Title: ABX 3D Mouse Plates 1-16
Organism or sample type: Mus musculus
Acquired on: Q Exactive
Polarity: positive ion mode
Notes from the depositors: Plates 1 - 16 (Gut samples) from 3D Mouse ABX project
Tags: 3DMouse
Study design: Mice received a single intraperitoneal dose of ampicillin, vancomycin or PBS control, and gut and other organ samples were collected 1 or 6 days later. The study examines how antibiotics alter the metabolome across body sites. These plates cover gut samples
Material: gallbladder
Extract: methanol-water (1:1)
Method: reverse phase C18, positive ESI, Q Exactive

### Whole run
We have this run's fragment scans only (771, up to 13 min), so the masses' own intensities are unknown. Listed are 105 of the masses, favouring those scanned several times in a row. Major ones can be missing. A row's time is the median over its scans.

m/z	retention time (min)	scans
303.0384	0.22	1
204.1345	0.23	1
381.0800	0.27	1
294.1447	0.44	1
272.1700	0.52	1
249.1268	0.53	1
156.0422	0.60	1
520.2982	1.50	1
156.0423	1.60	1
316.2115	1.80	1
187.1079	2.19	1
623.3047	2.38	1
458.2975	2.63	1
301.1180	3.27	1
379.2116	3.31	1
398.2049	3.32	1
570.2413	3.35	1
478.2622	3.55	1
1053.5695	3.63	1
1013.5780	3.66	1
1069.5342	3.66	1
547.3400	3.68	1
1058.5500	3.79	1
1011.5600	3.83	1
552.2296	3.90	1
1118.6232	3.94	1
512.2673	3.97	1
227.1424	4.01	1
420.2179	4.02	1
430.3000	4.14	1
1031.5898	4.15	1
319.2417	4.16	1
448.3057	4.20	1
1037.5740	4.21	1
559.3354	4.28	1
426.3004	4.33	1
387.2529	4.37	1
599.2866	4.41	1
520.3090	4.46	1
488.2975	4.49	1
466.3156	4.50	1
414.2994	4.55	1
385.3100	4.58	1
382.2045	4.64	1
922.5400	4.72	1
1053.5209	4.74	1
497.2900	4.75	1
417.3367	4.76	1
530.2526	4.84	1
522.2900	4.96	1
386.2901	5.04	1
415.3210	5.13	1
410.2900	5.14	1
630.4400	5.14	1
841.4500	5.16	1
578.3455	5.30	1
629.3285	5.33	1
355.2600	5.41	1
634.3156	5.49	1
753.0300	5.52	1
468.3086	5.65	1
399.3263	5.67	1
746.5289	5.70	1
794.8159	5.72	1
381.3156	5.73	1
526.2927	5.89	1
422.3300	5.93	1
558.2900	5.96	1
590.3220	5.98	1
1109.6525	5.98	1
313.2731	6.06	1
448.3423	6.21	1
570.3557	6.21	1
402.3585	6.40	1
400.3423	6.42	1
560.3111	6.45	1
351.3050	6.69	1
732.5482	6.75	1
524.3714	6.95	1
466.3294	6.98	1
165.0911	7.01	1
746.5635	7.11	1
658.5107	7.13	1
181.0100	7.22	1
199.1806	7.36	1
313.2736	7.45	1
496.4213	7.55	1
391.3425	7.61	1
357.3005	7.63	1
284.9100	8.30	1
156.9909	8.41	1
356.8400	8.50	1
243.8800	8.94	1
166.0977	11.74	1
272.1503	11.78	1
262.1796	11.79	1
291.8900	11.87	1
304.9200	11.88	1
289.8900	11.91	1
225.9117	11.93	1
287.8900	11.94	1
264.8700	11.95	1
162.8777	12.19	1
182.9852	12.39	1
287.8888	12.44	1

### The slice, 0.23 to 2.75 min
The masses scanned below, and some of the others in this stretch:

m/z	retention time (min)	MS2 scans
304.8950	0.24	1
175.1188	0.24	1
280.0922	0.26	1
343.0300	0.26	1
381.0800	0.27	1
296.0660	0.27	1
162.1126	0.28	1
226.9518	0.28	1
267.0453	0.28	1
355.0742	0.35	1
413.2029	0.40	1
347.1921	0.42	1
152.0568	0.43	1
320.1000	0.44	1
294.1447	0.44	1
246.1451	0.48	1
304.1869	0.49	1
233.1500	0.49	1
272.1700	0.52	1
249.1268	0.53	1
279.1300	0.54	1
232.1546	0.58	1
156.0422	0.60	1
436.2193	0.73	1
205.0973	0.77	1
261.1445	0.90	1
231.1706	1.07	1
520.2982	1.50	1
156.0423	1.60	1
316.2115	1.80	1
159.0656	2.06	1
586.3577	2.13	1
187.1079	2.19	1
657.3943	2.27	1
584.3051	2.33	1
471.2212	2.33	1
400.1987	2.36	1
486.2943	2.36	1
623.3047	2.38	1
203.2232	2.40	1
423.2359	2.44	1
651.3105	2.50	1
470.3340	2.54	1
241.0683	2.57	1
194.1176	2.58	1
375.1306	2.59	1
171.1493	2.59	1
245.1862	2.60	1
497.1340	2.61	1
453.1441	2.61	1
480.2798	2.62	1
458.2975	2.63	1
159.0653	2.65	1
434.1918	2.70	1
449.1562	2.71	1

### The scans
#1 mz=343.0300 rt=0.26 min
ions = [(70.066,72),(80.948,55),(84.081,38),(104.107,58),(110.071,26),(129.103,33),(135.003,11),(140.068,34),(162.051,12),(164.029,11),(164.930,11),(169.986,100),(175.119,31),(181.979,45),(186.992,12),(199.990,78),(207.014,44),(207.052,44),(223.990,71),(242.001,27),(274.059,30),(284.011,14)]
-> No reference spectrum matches. No confident formula. By mass alone: 129.103 C6H13N2O+, 110.071 C5H8N3+, 104.107 C5H14NO+, 84.081 C5H10N+, 70.066 C4H8N+.

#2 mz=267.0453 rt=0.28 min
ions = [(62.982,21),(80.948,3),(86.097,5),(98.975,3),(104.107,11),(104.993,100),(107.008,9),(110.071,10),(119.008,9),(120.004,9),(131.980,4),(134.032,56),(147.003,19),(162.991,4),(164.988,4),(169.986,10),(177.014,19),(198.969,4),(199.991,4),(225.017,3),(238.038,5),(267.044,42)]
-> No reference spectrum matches. No confident formula. Precursor loses C6H10O5 to 104.993.

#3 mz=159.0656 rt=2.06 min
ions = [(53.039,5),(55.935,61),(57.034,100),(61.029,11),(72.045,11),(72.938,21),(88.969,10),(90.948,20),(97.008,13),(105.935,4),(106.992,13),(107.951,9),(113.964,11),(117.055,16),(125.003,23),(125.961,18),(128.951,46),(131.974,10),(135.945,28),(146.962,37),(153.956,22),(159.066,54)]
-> Tentative composition C7H11O4+. May be an in-source fragment. Some main peaks are unassigned, so the spectrum may be mixed.

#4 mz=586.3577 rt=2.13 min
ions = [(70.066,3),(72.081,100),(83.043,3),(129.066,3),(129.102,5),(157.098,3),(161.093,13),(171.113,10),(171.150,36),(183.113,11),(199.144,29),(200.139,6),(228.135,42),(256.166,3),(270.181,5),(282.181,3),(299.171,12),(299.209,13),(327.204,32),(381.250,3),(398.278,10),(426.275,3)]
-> Tentative composition C26H48N7O8+.
Peak formulas, by exact mass: 72.081 C4H10N+ | 129.102 C6H13N2O+ | 161.093 C6H13N2O3+ | 171.113 C8H15N2O2+ | 171.150 C9H19N2O+ | 183.113 C9H15N2O2+ | 199.144 C10H19N2O2+ | 200.139 C9H18N3O2+ | 228.135 C10H18N3O3+ | 270.181 C13H24N3O3+ | 299.209 C14H27N4O3+ | 327.204 C15H27N4O4+

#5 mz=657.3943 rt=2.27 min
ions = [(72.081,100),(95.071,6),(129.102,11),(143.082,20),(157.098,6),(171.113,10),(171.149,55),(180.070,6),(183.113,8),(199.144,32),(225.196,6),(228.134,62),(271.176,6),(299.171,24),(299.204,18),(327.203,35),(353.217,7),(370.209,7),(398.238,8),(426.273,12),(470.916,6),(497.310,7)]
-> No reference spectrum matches. No confident formula. By mass alone: 171.149 C9H19N2O+, 171.113 C8H15N2O2+, 157.098 C7H13N2O2+, 143.082 C6H11N2O2+, 129.102 C6H13N2O+, 72.081 C4H10N+.

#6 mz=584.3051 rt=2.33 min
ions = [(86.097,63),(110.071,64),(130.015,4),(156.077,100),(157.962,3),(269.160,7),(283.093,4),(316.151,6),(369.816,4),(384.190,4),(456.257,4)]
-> Likely formula C25H41N7O9 ([M+H]+, ion C25H42N7O9+). A better scan would help confirm this.
Peak formulas, by exact mass: 86.097 C5H12N+ | 110.071 C5H8N3+ | 156.077 C6H10N3O2+ | 269.160 C11H25O7+ | 316.151 C13H22N3O6+ | 456.257 C19H34N7O6+

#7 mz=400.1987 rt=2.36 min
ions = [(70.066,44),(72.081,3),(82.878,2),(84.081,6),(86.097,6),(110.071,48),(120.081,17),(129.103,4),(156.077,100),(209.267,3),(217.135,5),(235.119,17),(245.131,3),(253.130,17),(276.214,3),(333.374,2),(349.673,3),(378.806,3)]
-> [M+H]+ of C20H25N5O4; a weak lead is NC(Cc1ccccc1)C(=O)N1CCCC1C(=O)NC(Cc1cnc[nH]1)C(=O)O or something close to it. Likely class: Polypeptides.
Peak formulas, by exact mass: 70.066 C4H8N+ | 84.081 C5H10N+ | 86.097 C5H12N+ | 110.071 C5H8N3+ | 120.081 C8H10N+ | 156.077 C6H10N3O2+ | 217.135 C13H17N2O+ | 235.119 C11H15N4O2+ | 253.130 C11H17N4O3+

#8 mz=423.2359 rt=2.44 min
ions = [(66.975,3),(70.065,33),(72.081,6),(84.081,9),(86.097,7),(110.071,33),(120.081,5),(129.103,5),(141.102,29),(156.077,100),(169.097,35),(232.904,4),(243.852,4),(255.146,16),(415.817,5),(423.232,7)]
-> Likely formula C19H30N6O5 ([M+H]+, ion C19H31N6O5+).
Peak formulas, by exact mass: 70.065 C4H8N+ | 72.081 C4H10N+ | 84.081 C5H10N+ | 86.097 C5H12N+ | 110.071 C5H8N3+ | 120.081 C8H10N+ | 129.103 C6H13N2O+ | 141.102 C7H13N2O+ | 156.077 C6H10N3O2+ | 169.097 C8H13N2O2+ | 255.146 C11H19N4O3+ | 423.232 C19H31N6O5+ precursor
Structure candidates for C19H30N6O5 [M+H]+, most likely first: CC(NC(=O)C1CCCN1)C(=O)NC(C(=O)NC(Cc1cnc[nH]1)C(=O)O)C(C)C (in silico): 0.13 | CC(N)C(=O)N1CCCC1C(=O)NC(C(=O)NC(Cc1cnc[nH]1)C(=O)O)C(C)C (in silico): 0.08 | other: 0.79

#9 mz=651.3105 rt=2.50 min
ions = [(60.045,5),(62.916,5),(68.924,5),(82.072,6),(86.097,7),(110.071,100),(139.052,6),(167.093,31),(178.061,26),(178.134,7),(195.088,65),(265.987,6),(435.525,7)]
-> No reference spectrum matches. No confident formula. By mass alone: 167.093 C7H11N4O+, 110.071 C5H8N3+, 86.097 C5H12N+, 60.045 C2H6NO+.

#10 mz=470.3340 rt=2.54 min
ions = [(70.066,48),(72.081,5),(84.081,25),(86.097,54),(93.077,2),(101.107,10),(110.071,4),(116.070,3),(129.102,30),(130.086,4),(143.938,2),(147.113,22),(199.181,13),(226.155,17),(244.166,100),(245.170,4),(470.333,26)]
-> The ion is C23H44N5O5+.
Peak formulas, by exact mass: 70.066 C4H8N+ | 72.081 C4H10N+ | 84.081 C5H10N+ | 86.097 C5H12N+ | 101.107 C5H13N2+ | 110.071 C5H8N3+ | 129.102 C6H13N2O+ | 147.113 C6H15N2O2+ | 199.181 C11H23N2O+ | 226.155 C11H20N3O2+ | 244.166 C11H22N3O3+ | 470.333 C23H44N5O5+ precursor

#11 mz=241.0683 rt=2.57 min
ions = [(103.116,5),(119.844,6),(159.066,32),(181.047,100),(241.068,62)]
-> [M+Na]+ of C9H14O6; probably triacetin, CC(=O)OCC(COC(C)=O)OC(C)=O or a near isomer.
Peak formulas, by exact mass: 159.066 C7H11O4+ (C2H3NaO2 lost) | 181.047 C7H10NaO4+ (C2H4O2 lost) | 241.068 C9H14NaO6+ precursor
Structure candidates for C9H14O6 [M+Na]+, most likely first: triacetin, CC(=O)OCC(COC(C)=O)OC(C)=O: 0.44 | dimethyl 3-acetyloxypentanedioate, COC(=O)CC(CC(=O)OC)OC(C)=O: 0.06 | other: 0.50

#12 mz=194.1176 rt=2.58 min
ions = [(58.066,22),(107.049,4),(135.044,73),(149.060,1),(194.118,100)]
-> [M]+ of C11H16NO2; best candidate, uncertain: (4-carboxyphenyl)methyl-trimethylazanium, C[N+](C)(C)Cc1ccc(C(=O)O)cc1.
Peak formulas, by exact mass: 58.066 C3H8N+ | 107.049 C7H7O+ (C4H9NO lost) | 135.044 C8H7O2+ (C3H9N lost) | 194.118 C11H16NO2+ precursor
Structure candidates for C11H16NO2 [M]+, most likely first: (4-carboxyphenyl)methyl-trimethylazanium, C[N+](C)(C)Cc1ccc(C(=O)O)cc1: 0.58 | (3-carboxyphenyl)methyl-trimethylazanium, C[N+](C)(C)Cc1cccc(C(=O)O)c1: 0.06 | other: 0.36

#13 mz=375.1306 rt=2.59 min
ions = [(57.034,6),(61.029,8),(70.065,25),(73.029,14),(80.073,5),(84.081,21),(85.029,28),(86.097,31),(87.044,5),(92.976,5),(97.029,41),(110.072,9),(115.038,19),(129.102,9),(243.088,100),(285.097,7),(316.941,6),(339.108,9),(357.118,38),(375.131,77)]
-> Likely formula C17H18N4O6 ([M+H]+, ion C17H19N4O6+). Likely class: Pteridines and derivatives.
Peak formulas, by exact mass: 57.034 C3H5O+ | 61.029 C2H5O2+ | 70.065 C4H8N+ | 73.029 C3H5O2+ | 84.081 C5H10N+ | 85.029 C4H5O2+ | 86.097 C5H12N+ | 87.044 C4H7O2+ | 97.029 C5H5O2+ | 110.072 C5H8N3+ | 115.038 C5H7O3+ | 129.102 C6H13N2O+ | 243.088 C12H11N4O2+ | 375.131 C17H19N4O6+ precursor

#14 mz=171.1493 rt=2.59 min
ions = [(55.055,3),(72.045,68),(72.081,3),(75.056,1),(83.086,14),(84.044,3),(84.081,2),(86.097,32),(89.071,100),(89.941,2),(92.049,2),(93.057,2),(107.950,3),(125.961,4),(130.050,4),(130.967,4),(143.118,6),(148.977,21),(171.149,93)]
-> Likely formula C9H18N2O ([M+H]+, ion C9H19N2O+).
Peak formulas, by exact mass: 72.045 C3H6NO+ (C6H13N lost) | 83.086 C6H11+ (C3H8N2O lost) | 86.097 C5H12N+ (C4H7NO lost) | 89.071 C3H9N2O+ (C6H10 lost) | 143.118 C7H15N2O+ (C2H4 lost) | 171.149 C9H19N2O+ precursor

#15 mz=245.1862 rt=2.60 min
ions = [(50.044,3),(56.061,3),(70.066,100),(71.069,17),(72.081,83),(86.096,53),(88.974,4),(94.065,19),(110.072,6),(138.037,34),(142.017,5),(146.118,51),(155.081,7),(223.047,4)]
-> Likely formula C12H24N2O3 ([M+H]+, ion C12H25N2O3+).
Peak formulas, by exact mass: 70.066 C4H8N+ | 72.081 C4H10N+ | 86.096 C5H12N+ | 94.065 C6H8N+ | 146.118 C7H16NO2+ (C5H9NO lost)

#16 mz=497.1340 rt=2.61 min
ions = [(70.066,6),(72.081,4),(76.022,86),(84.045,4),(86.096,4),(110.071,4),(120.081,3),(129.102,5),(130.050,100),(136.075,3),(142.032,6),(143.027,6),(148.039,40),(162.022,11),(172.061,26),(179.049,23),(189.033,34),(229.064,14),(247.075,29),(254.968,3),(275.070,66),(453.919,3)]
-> Likely formula C20H24N4O9S ([M+H]+, ion C20H25N4O9S+). Likely class: Carboxylic acids and derivatives.
Peak formulas, by exact mass: 70.066 C4H8N+ | 76.022 C2H6NS+ | 86.096 C5H12N+ | 129.102 C6H13N2O+ | 130.050 C5H8NO3+ | 142.032 C6H8NOS+ | 143.027 C5H7N2OS+ | 148.039 C8H6NO2+ | 162.022 C5H8NO3S+ | 172.061 C7H10NO4+

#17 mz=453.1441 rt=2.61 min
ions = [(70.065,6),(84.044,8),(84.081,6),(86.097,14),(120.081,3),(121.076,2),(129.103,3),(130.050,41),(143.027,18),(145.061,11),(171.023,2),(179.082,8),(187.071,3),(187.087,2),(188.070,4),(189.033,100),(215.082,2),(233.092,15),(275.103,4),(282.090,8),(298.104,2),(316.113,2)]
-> Likely formula C19H24N4O7S ([M+H]+, ion C19H25N4O7S+).
Peak formulas, by exact mass: 70.065 C4H8N+ | 84.044 C4H6NO+ | 84.081 C5H10N+ | 86.097 C5H12N+ | 130.050 C5H8NO3+ | 143.027 C5H7N2OS+ | 145.061 C5H9N2O3+ | 179.082 C9H11N2O2+ | 233.092 C12H13N2O3+ | 282.090 C12H16N3O3S+
Structure candidates for C19H24N4O7S [M+H]+, most likely first: CC(=O)NC(CCC(=O)NC(CSC=Nc1ccccc1)C(=O)NCC(=O)O)C(=O)O (in silico): 0.18 | other: 0.82

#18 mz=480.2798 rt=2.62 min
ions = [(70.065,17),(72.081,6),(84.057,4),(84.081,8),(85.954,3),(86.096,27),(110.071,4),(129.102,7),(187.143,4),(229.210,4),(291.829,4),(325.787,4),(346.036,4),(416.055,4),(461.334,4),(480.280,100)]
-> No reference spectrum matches. No confident formula. By mass alone: 129.102 C6H13N2O+, 110.071 C5H8N3+, 86.096 C5H12N+, 84.081 C5H10N+, 72.081 C4H10N+, 70.065 C4H8N+.

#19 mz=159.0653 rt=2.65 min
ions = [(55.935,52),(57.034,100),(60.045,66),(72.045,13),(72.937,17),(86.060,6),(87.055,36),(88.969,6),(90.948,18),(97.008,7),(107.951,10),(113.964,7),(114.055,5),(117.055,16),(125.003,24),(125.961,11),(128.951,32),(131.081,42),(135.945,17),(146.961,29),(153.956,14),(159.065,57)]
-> Tentative composition C7H11O4+. A better scan would help confirm this. Some main peaks are unassigned, so the spectrum may be mixed.

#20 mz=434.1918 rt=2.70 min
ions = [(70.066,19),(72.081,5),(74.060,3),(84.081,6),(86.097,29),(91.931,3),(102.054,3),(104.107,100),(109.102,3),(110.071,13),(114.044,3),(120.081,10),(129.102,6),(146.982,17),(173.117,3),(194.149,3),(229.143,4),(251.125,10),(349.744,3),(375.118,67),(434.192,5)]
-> A weak lead: LPC 9:1;O, C17H34NO8P, [M+Na]+.
Peak formulas, by exact mass: 70.066 C4H8N+ | 72.081 C4H10N+ | 84.081 C5H10N+ | 86.097 C5H12N+ | 104.107 C5H14NO+ | 120.081 C8H10N+ | 146.982 C2H5NaO4P+ | 229.143 C12H21O4+ | 251.125 C12H20NaO4+ | 375.118 C14H25NaO8P+ (C3H9N lost) | 434.192 C17H34NNaO8P+ precursor

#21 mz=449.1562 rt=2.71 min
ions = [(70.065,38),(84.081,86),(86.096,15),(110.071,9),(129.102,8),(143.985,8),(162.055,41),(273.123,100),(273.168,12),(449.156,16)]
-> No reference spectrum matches. No confident formula. Precursor loses C6H8O6 to 273.123. By mass alone: 110.071 C5H8N3+, 86.096 C5H12N+, 84.081 C5H10N+, 70.065 C4H8N+.

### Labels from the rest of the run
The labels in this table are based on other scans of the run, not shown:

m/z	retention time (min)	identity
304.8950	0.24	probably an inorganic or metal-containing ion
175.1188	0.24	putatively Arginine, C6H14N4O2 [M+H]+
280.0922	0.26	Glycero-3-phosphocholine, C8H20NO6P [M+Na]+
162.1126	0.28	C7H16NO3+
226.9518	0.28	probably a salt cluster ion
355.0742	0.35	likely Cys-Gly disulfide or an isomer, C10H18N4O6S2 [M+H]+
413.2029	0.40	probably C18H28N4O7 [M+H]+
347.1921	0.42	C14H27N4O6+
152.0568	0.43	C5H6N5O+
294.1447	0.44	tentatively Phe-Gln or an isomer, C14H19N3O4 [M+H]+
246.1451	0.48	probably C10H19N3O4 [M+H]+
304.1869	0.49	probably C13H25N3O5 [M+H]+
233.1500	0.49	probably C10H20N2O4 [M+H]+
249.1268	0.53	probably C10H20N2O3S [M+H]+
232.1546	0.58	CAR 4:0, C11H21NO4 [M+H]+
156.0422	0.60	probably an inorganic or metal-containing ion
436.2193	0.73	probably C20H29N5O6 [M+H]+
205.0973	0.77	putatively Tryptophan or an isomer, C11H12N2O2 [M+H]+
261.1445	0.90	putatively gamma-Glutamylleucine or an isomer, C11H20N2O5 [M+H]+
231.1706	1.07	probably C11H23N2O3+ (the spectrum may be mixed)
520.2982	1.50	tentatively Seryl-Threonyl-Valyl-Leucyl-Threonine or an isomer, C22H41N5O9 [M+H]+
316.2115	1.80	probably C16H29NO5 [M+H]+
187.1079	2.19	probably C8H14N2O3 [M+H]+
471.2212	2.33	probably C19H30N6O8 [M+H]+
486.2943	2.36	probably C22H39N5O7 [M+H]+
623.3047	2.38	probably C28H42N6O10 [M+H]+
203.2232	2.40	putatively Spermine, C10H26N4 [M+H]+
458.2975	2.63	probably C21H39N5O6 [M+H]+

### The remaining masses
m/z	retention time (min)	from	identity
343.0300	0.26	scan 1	unassigned
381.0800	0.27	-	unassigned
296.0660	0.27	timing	probably [M+K]+ of the molecule that gives 280.0922 (Glycero-3-phosphocholine)
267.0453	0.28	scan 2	unassigned
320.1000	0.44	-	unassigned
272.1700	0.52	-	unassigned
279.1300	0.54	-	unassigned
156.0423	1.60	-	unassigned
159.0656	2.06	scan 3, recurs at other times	tentatively C7H11O4+ (the spectrum may be mixed) (perhaps background, or a peak's tail)
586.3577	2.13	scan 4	tentatively C26H48N7O8+
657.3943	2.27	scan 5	unassigned
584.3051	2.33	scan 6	probably C25H41N7O9 [M+H]+
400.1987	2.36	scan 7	tentatively NC(Cc1ccccc1)C(=O)N1CCCC1C(=O)NC(Cc1cnc[nH]1)C(=O)O or an isomer, C20H25N5O4 [M+H]+
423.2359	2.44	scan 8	probably C19H30N6O5 [M+H]+
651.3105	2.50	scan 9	unassigned
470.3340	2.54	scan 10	C23H44N5O5+
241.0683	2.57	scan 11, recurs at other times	likely triacetin or an isomer, C9H14O6 [M+Na]+ (perhaps background, or a peak's tail)
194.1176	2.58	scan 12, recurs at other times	tentatively (4-carboxyphenyl)methyl-trimethylazanium, C11H16NO2 [M]+, usually a lab contaminant (perhaps background, or a peak's tail)
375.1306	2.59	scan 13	probably C17H18N4O6 [M+H]+
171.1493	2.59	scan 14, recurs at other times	probably C9H18N2O [M+H]+ (perhaps background, or a peak's tail)
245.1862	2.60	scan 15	probably C12H24N2O3 [M+H]+
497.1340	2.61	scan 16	probably C20H24N4O9S [M+H]+
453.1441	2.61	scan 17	probably C19H24N4O7S [M+H]+
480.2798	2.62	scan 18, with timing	probably [M+Na]+ of the molecule that gives 458.2975 (C21H39N5O6)
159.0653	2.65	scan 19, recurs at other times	tentatively C7H11O4+ (the spectrum may be mixed) (perhaps background, or a peak's tail)
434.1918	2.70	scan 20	tentatively LPC 9:1;O, C17H34NO8P [M+Na]+
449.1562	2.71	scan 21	unassigned

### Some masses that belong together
- At 0.26 min, 2 masses probably come from one molecule, Glycero-3-phosphocholine (C8H20NO6P): 280.0922 [M+Na]+ and 296.0660 [M+K]+.
- At 2.63 min, 2 masses probably come from one molecule, C21H39N5O6: 458.2975 [M+H]+ and 480.2798 [M+Na]+.